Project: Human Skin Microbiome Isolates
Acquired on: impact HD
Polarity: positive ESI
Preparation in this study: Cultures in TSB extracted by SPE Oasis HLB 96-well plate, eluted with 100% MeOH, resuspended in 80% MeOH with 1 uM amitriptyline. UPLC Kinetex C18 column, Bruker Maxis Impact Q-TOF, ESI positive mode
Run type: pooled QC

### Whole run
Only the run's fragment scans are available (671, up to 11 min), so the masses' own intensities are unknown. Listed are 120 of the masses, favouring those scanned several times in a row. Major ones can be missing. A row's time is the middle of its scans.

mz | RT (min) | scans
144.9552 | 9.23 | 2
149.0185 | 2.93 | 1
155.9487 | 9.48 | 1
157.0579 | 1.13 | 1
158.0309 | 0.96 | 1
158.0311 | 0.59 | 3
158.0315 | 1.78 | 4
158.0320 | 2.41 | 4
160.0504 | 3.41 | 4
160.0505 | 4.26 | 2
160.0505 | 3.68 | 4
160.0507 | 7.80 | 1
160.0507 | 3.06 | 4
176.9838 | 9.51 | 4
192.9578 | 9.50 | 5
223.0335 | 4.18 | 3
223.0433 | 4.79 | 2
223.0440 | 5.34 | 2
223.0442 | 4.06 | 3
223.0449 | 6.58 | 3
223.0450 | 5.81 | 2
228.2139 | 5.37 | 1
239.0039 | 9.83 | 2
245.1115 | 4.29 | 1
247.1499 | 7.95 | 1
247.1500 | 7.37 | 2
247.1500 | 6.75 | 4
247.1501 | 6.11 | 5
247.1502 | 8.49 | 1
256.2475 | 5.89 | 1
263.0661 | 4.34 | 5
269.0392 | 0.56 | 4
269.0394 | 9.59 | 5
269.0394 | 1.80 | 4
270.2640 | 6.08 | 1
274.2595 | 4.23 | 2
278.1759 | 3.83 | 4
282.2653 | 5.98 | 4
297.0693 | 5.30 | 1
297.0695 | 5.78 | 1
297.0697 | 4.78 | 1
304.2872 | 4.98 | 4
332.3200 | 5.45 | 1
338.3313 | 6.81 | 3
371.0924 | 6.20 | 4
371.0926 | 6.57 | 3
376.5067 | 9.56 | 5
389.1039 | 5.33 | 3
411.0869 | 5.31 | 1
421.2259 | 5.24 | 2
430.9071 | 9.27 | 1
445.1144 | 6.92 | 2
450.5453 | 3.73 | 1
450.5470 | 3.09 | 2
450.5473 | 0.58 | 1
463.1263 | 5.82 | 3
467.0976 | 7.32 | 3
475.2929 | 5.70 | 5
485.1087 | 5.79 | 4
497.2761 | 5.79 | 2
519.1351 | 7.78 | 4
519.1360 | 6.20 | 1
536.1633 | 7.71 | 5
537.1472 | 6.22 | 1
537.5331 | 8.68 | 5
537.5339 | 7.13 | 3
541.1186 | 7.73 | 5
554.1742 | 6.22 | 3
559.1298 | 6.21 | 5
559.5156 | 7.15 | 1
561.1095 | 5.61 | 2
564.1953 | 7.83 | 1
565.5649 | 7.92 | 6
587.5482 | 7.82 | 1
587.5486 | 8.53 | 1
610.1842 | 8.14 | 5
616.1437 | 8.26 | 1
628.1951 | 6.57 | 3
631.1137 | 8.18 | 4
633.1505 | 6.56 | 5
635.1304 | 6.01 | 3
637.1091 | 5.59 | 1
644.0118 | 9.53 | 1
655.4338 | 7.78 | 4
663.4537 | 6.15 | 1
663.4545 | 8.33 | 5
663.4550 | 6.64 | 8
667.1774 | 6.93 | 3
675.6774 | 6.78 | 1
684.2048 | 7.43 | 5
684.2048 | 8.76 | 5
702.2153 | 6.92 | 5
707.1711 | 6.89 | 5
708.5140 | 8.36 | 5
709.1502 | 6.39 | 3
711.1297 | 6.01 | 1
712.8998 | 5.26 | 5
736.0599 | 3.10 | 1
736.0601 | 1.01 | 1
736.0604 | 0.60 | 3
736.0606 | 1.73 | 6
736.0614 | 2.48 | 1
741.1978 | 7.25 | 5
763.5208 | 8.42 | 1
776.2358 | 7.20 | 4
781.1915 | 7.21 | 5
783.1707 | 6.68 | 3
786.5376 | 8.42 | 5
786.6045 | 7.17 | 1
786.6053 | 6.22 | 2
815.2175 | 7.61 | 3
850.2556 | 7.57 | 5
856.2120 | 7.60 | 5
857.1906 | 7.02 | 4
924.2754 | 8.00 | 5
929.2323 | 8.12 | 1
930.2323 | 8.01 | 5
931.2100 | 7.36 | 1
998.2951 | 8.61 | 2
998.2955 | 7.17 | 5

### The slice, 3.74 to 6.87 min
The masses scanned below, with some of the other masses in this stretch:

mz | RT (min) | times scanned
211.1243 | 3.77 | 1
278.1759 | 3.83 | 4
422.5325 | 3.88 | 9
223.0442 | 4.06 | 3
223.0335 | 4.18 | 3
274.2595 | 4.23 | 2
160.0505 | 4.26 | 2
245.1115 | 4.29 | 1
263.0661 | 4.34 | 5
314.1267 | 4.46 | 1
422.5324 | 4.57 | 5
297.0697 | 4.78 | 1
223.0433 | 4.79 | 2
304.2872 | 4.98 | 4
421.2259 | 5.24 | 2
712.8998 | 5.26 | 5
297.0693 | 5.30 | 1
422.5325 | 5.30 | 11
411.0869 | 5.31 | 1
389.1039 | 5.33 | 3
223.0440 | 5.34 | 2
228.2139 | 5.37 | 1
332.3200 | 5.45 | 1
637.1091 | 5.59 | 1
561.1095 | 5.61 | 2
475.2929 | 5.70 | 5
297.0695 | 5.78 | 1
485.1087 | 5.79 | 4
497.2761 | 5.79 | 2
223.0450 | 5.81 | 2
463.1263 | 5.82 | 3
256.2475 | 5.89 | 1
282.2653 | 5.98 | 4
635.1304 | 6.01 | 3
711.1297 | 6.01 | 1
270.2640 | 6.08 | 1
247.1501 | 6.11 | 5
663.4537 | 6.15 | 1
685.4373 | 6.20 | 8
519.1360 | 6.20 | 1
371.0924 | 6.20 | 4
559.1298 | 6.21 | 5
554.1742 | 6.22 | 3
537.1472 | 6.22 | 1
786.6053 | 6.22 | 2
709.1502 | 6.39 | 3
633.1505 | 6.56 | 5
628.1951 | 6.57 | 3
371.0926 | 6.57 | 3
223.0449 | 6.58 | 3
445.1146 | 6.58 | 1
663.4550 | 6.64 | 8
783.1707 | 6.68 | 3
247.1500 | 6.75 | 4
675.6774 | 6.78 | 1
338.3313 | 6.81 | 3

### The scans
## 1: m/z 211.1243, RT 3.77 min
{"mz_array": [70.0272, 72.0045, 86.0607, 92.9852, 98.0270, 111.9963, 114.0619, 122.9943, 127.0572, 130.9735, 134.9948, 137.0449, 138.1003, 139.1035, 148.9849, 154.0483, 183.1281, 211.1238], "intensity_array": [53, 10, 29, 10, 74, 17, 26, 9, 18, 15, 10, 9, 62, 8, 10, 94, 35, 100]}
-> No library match. No confident formula. Precursor loses CO to 183.1281.

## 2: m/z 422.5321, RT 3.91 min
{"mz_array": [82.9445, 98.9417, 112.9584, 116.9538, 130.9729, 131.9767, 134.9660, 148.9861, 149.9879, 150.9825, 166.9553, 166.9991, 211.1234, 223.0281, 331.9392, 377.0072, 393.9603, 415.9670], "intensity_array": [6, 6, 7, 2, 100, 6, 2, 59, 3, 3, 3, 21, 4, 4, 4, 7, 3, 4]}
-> Reads as inorganic or metal-containing ion.

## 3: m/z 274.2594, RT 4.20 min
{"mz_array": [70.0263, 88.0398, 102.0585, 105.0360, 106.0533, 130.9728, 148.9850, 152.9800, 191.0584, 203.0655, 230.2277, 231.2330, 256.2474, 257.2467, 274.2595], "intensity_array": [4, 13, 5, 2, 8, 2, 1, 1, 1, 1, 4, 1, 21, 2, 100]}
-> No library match. No confident formula. Precursor loses H2O to 256.2474.

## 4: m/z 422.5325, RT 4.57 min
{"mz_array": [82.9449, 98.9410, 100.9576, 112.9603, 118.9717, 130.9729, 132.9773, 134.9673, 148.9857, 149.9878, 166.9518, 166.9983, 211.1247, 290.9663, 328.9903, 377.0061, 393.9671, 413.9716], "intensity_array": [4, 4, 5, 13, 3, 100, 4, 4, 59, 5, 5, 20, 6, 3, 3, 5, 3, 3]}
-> Reads as inorganic or metal-containing ion.

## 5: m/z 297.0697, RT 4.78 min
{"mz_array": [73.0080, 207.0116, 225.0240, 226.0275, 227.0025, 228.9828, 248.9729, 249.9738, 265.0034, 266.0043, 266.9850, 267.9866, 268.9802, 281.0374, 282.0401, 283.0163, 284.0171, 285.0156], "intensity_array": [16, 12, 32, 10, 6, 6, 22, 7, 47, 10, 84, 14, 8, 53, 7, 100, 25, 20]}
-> Reads as metal adduct ion.

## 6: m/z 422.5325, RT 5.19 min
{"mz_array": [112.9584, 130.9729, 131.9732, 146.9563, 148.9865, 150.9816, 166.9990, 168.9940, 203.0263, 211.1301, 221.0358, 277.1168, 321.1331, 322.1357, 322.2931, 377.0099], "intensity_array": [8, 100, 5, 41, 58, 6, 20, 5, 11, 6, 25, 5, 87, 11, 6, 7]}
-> Reads as inorganic or metal-containing ion. This scan alone may not settle the call.

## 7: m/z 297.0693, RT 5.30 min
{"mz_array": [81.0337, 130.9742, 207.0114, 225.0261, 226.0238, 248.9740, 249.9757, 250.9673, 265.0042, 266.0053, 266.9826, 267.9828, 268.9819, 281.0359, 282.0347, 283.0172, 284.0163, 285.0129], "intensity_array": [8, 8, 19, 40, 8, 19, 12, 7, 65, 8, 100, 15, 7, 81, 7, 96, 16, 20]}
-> Reads as metal adduct ion.

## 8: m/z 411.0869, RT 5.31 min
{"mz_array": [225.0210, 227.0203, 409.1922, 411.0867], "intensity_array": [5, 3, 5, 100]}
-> Reads as inorganic or metal-containing ion. This scan alone may not settle the call.

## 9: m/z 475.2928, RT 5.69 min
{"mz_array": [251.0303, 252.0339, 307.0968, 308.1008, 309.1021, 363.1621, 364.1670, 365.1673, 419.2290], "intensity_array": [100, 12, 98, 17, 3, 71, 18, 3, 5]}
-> Tentative composition C26H35N8O+. This ion alone may not settle the call. Much of the strong signal is not assigned to this ion.

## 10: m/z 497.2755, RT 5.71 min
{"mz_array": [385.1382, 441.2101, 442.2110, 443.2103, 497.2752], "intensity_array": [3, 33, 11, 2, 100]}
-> Tentative composition C26H34N8NaO+. This scan alone may not settle the call.

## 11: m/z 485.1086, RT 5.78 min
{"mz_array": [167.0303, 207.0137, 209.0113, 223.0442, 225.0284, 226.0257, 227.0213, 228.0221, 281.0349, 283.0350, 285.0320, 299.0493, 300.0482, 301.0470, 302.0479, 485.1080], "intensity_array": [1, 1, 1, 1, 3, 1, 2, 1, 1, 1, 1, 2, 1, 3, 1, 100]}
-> Reads as siloxane background ion. This scan alone may not settle the call.

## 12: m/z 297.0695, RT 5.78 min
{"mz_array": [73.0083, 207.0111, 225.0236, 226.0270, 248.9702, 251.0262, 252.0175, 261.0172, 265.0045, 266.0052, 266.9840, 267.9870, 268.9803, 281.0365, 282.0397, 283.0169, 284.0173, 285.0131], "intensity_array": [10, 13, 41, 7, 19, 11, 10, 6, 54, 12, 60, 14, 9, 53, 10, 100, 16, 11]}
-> Reads as metal adduct ion.

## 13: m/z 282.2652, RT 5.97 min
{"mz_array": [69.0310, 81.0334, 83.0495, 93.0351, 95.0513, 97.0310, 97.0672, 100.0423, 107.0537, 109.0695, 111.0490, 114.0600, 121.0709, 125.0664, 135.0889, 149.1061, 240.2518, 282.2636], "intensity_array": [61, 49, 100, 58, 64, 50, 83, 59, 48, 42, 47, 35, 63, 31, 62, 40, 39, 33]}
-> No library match. No confident formula. Small ions: 81.0334 C5H5O+.

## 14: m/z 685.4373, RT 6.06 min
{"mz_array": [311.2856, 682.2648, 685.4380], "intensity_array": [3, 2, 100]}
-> [M+Na]+ of C42H63O4P, probably Tris(2,4-di-tert-butylphenyl)phosphate, CC(C)(C)c1ccc(OP(=O)(Oc2ccc(C(C)(C)C)cc2C(C)(C)C)Oc2ccc(C(C)(C)C)cc2C(C)(C)C)c(C(C)(C)C)c1. Likely class: Organic phosphoric acids and derivatives. This ion alone may not settle the call.

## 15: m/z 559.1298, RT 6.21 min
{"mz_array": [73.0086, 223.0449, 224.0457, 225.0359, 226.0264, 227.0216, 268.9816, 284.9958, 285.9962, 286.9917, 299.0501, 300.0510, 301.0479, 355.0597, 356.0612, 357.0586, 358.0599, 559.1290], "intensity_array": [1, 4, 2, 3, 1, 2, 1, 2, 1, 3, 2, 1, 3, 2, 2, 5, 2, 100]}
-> Tentative composition C26H25ClN6NaO3S+. This scan alone may not settle the call.
Fragment ions: 357.0586 C22H13O3S+ | 559.1290 C26H25ClN6NaO3S+ (precursor)
Structure candidates for C26H25ClN6O3S [M+Na]+, most likely first: N#CCCN(C1CCCC1)S(=O)(=O)c1ccc(Nc2ncc3c(n2)-c2ccc(Cl)cc2NC(=O)C3)cc1 0.08 | [C-]#[N+]CCN(C1CCCC1)S(=O)(=O)c1ccc(Nc2ncc3c(n2)-c2ccc(Cl)cc2NC(=O)C3)cc1 0.03 | none of these 0.89

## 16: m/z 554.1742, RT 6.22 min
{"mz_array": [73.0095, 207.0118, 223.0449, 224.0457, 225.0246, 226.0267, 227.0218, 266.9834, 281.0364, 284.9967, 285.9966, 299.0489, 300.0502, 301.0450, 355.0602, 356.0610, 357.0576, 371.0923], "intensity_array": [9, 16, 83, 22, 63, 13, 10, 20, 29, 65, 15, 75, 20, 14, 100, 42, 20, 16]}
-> Tentative composition C26H29ClN7O3S+. This ion alone may not settle the call.
Fragment ions: 207.0118 C10H7O3S+ | 225.0246 C10H10ClN2S+ | 227.0218 C9H8ClN2O3+ | 301.0450 C17H14ClOS+ | 371.0923 C16H15N6O3S+

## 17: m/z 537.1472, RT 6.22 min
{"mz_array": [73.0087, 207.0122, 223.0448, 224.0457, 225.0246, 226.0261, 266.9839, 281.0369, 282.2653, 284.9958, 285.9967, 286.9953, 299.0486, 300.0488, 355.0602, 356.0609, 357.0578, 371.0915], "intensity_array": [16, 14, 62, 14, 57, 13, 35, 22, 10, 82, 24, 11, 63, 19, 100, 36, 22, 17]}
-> Tentative composition C26H26ClN6O3S+. This ion alone may not settle the call.
Fragment ions: 223.0448 C14H9NS+• | 225.0246 C10H10ClN2S+ | 300.0488 C19H10NOS+

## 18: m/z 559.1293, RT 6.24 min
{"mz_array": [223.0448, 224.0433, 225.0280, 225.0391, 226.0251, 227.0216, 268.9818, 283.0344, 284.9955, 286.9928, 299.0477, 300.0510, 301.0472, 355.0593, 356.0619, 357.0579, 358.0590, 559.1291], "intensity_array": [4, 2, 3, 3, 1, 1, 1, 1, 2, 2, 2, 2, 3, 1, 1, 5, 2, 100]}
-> Tentative composition C26H25ClN6NaO3S+. This scan alone may not settle the call.
Fragment ions: 224.0433 C10H7N3NaO2+ | 225.0391 C9H6N4NaO2+ | 356.0619 C18H15ClN3OS+ | 559.1291 C26H25ClN6NaO3S+ (precursor)
Structure candidates for C26H25ClN6O3S [M+Na]+, most likely first: N#CCCN(C1CCCC1)S(=O)(=O)c1ccc(Nc2ncc3c(n2)-c2ccc(Cl)cc2NC(=O)C3)cc1 0.08 | [C-]#[N+]CCN(C1CCCC1)S(=O)(=O)c1ccc(Nc2ncc3c(n2)-c2ccc(Cl)cc2NC(=O)C3)cc1 0.03 | none of these 0.89

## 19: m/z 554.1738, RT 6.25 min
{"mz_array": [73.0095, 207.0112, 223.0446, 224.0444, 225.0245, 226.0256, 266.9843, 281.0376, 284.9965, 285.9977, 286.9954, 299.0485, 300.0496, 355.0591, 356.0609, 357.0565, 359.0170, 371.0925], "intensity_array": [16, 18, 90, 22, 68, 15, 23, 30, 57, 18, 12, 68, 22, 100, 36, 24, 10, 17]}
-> Tentative composition C26H29ClN7O3S+. This ion alone may not settle the call.
Fragment ions: 207.0112 C10H7O3S+ | 224.0444 C7H7ClN7+ | 225.0245 C10H10ClN2S+ | 355.0591 C17H12ClN4O3+ | 357.0565 C17H14ClN4OS+ | 371.0925 C16H15N6O3S+

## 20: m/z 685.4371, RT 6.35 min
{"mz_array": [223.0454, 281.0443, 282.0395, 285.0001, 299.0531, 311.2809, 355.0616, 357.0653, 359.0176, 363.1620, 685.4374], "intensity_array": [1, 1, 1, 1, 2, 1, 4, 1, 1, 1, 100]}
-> Tentative composition C42H63NaO4P+. This ion alone may not settle the call.

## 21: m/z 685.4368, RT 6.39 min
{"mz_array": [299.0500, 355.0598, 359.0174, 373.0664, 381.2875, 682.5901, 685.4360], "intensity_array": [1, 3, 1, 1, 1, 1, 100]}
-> Tentative composition C42H63NaO4P+. This scan alone may not settle the call.

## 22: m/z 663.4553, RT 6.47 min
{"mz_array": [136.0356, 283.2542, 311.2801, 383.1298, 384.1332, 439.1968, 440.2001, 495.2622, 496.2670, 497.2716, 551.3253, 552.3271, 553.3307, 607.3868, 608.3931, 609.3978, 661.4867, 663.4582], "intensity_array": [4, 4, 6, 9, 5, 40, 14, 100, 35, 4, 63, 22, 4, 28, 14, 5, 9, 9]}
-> The ion is C42H64O4P+. This scan alone may not settle the call.

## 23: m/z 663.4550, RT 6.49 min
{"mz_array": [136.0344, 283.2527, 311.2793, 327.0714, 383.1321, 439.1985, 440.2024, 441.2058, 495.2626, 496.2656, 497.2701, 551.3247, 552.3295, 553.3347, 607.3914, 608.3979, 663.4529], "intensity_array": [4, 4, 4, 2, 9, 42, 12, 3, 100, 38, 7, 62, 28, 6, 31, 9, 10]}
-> The ion is C42H64O4P+. This scan alone may not settle the call.

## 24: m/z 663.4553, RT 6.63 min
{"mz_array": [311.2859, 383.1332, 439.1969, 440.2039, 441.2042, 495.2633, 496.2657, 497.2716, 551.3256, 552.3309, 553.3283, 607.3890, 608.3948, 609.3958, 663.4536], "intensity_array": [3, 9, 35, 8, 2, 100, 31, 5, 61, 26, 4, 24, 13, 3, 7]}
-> The ion is C42H64O4P+. This scan alone may not settle the call.

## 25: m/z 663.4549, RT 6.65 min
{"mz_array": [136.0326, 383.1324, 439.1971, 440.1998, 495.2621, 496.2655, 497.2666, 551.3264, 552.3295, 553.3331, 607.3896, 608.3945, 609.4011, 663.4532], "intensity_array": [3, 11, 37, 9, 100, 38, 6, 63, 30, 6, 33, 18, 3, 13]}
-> The ion is C42H64O4P+. This scan alone may not settle the call.

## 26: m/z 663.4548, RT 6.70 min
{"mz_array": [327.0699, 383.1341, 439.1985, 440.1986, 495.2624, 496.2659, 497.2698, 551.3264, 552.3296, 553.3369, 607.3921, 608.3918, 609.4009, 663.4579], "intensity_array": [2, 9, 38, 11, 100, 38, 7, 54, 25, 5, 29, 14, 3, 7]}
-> Tentative composition C42H64O4P+. This ion alone may not settle the call.

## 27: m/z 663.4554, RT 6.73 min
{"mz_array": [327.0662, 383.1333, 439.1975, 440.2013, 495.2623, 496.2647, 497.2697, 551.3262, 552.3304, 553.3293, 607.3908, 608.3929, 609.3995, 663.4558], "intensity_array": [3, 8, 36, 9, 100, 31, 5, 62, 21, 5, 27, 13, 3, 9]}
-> The ion is C42H64O4P+. This scan alone may not settle the call.

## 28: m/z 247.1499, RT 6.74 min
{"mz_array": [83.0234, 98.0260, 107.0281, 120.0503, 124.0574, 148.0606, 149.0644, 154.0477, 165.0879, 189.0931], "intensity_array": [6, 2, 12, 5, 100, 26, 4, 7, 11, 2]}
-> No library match. No confident formula.

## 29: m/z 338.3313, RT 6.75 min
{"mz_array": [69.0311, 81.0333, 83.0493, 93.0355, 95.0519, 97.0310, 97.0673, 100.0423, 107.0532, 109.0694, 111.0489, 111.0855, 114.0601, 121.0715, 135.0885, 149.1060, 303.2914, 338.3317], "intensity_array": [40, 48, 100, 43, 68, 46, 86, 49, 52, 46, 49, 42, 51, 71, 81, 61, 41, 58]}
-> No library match. No confident formula. Small ions: 83.0493 C5H7O+, 81.0333 C5H5O+.

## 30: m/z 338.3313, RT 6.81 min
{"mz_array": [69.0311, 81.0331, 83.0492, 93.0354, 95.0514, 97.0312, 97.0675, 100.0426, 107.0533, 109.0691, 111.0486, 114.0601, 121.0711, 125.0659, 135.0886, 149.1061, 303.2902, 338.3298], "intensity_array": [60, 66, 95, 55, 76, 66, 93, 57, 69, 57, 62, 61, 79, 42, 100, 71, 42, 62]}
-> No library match. No confident formula. Small ions: 83.0492 C5H7O+, 81.0331 C5H5O+.

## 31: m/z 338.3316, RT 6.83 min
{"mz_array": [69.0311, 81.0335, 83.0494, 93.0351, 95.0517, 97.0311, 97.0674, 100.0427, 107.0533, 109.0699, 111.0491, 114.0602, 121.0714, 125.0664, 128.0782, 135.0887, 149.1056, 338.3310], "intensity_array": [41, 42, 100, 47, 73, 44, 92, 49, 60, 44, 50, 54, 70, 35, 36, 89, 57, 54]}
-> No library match. No confident formula. Small ions: 83.0494 C5H7O+, 81.0335 C5H5O+.

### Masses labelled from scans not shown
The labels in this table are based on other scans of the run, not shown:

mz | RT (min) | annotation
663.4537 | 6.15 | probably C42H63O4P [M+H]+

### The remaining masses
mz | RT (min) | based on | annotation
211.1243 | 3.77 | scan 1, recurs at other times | no label (perhaps background, or a peak's tail)
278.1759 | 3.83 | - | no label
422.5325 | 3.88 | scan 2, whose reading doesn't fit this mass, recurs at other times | no label (perhaps background, or a peak's tail)
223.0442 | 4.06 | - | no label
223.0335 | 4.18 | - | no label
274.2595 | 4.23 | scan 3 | no label
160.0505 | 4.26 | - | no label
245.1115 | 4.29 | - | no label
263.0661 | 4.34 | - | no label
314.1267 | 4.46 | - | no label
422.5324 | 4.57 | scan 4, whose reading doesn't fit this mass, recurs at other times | no label (perhaps background, or a peak's tail)
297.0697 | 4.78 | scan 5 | probably a metal adduct ion
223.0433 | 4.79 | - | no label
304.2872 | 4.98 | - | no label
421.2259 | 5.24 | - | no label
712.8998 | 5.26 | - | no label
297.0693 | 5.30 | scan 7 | probably a metal adduct ion
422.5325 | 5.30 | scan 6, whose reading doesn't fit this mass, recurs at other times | no label (perhaps background, or a peak's tail)
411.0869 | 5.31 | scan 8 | probably an inorganic or metal-containing ion
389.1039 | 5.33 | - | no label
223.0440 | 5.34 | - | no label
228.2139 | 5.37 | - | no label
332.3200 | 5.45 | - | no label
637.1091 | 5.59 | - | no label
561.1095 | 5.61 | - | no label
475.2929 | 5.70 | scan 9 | tentatively C26H35N8O+ (the spectrum may be mixed)
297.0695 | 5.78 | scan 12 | probably a metal adduct ion
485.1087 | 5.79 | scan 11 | probably a siloxane background ion
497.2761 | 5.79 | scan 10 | tentatively C26H34N8NaO+
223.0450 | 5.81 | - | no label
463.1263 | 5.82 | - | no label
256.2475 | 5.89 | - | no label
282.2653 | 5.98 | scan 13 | no label
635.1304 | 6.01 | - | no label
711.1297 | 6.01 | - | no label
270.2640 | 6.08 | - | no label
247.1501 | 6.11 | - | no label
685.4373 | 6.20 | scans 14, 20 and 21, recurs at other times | likely Tris(2,4-di-tert-butylphenyl)phosphate, C42H63O4P [M+Na]+, usually a lab contaminant (perhaps background, or a peak's tail)
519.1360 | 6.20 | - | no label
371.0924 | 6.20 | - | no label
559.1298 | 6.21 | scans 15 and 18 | tentatively C26H25ClN6NaO3S+
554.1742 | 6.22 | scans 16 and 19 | tentatively C26H29ClN7O3S+
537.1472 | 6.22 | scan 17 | tentatively C26H26ClN6O3S+
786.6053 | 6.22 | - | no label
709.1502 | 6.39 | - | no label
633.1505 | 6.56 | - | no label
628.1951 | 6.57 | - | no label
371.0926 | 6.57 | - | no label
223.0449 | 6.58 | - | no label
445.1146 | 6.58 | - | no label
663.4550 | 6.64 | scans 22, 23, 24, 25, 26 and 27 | probably C42H64O4P+
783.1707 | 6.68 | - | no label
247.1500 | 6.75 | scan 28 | no label
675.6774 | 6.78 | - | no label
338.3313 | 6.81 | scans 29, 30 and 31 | no label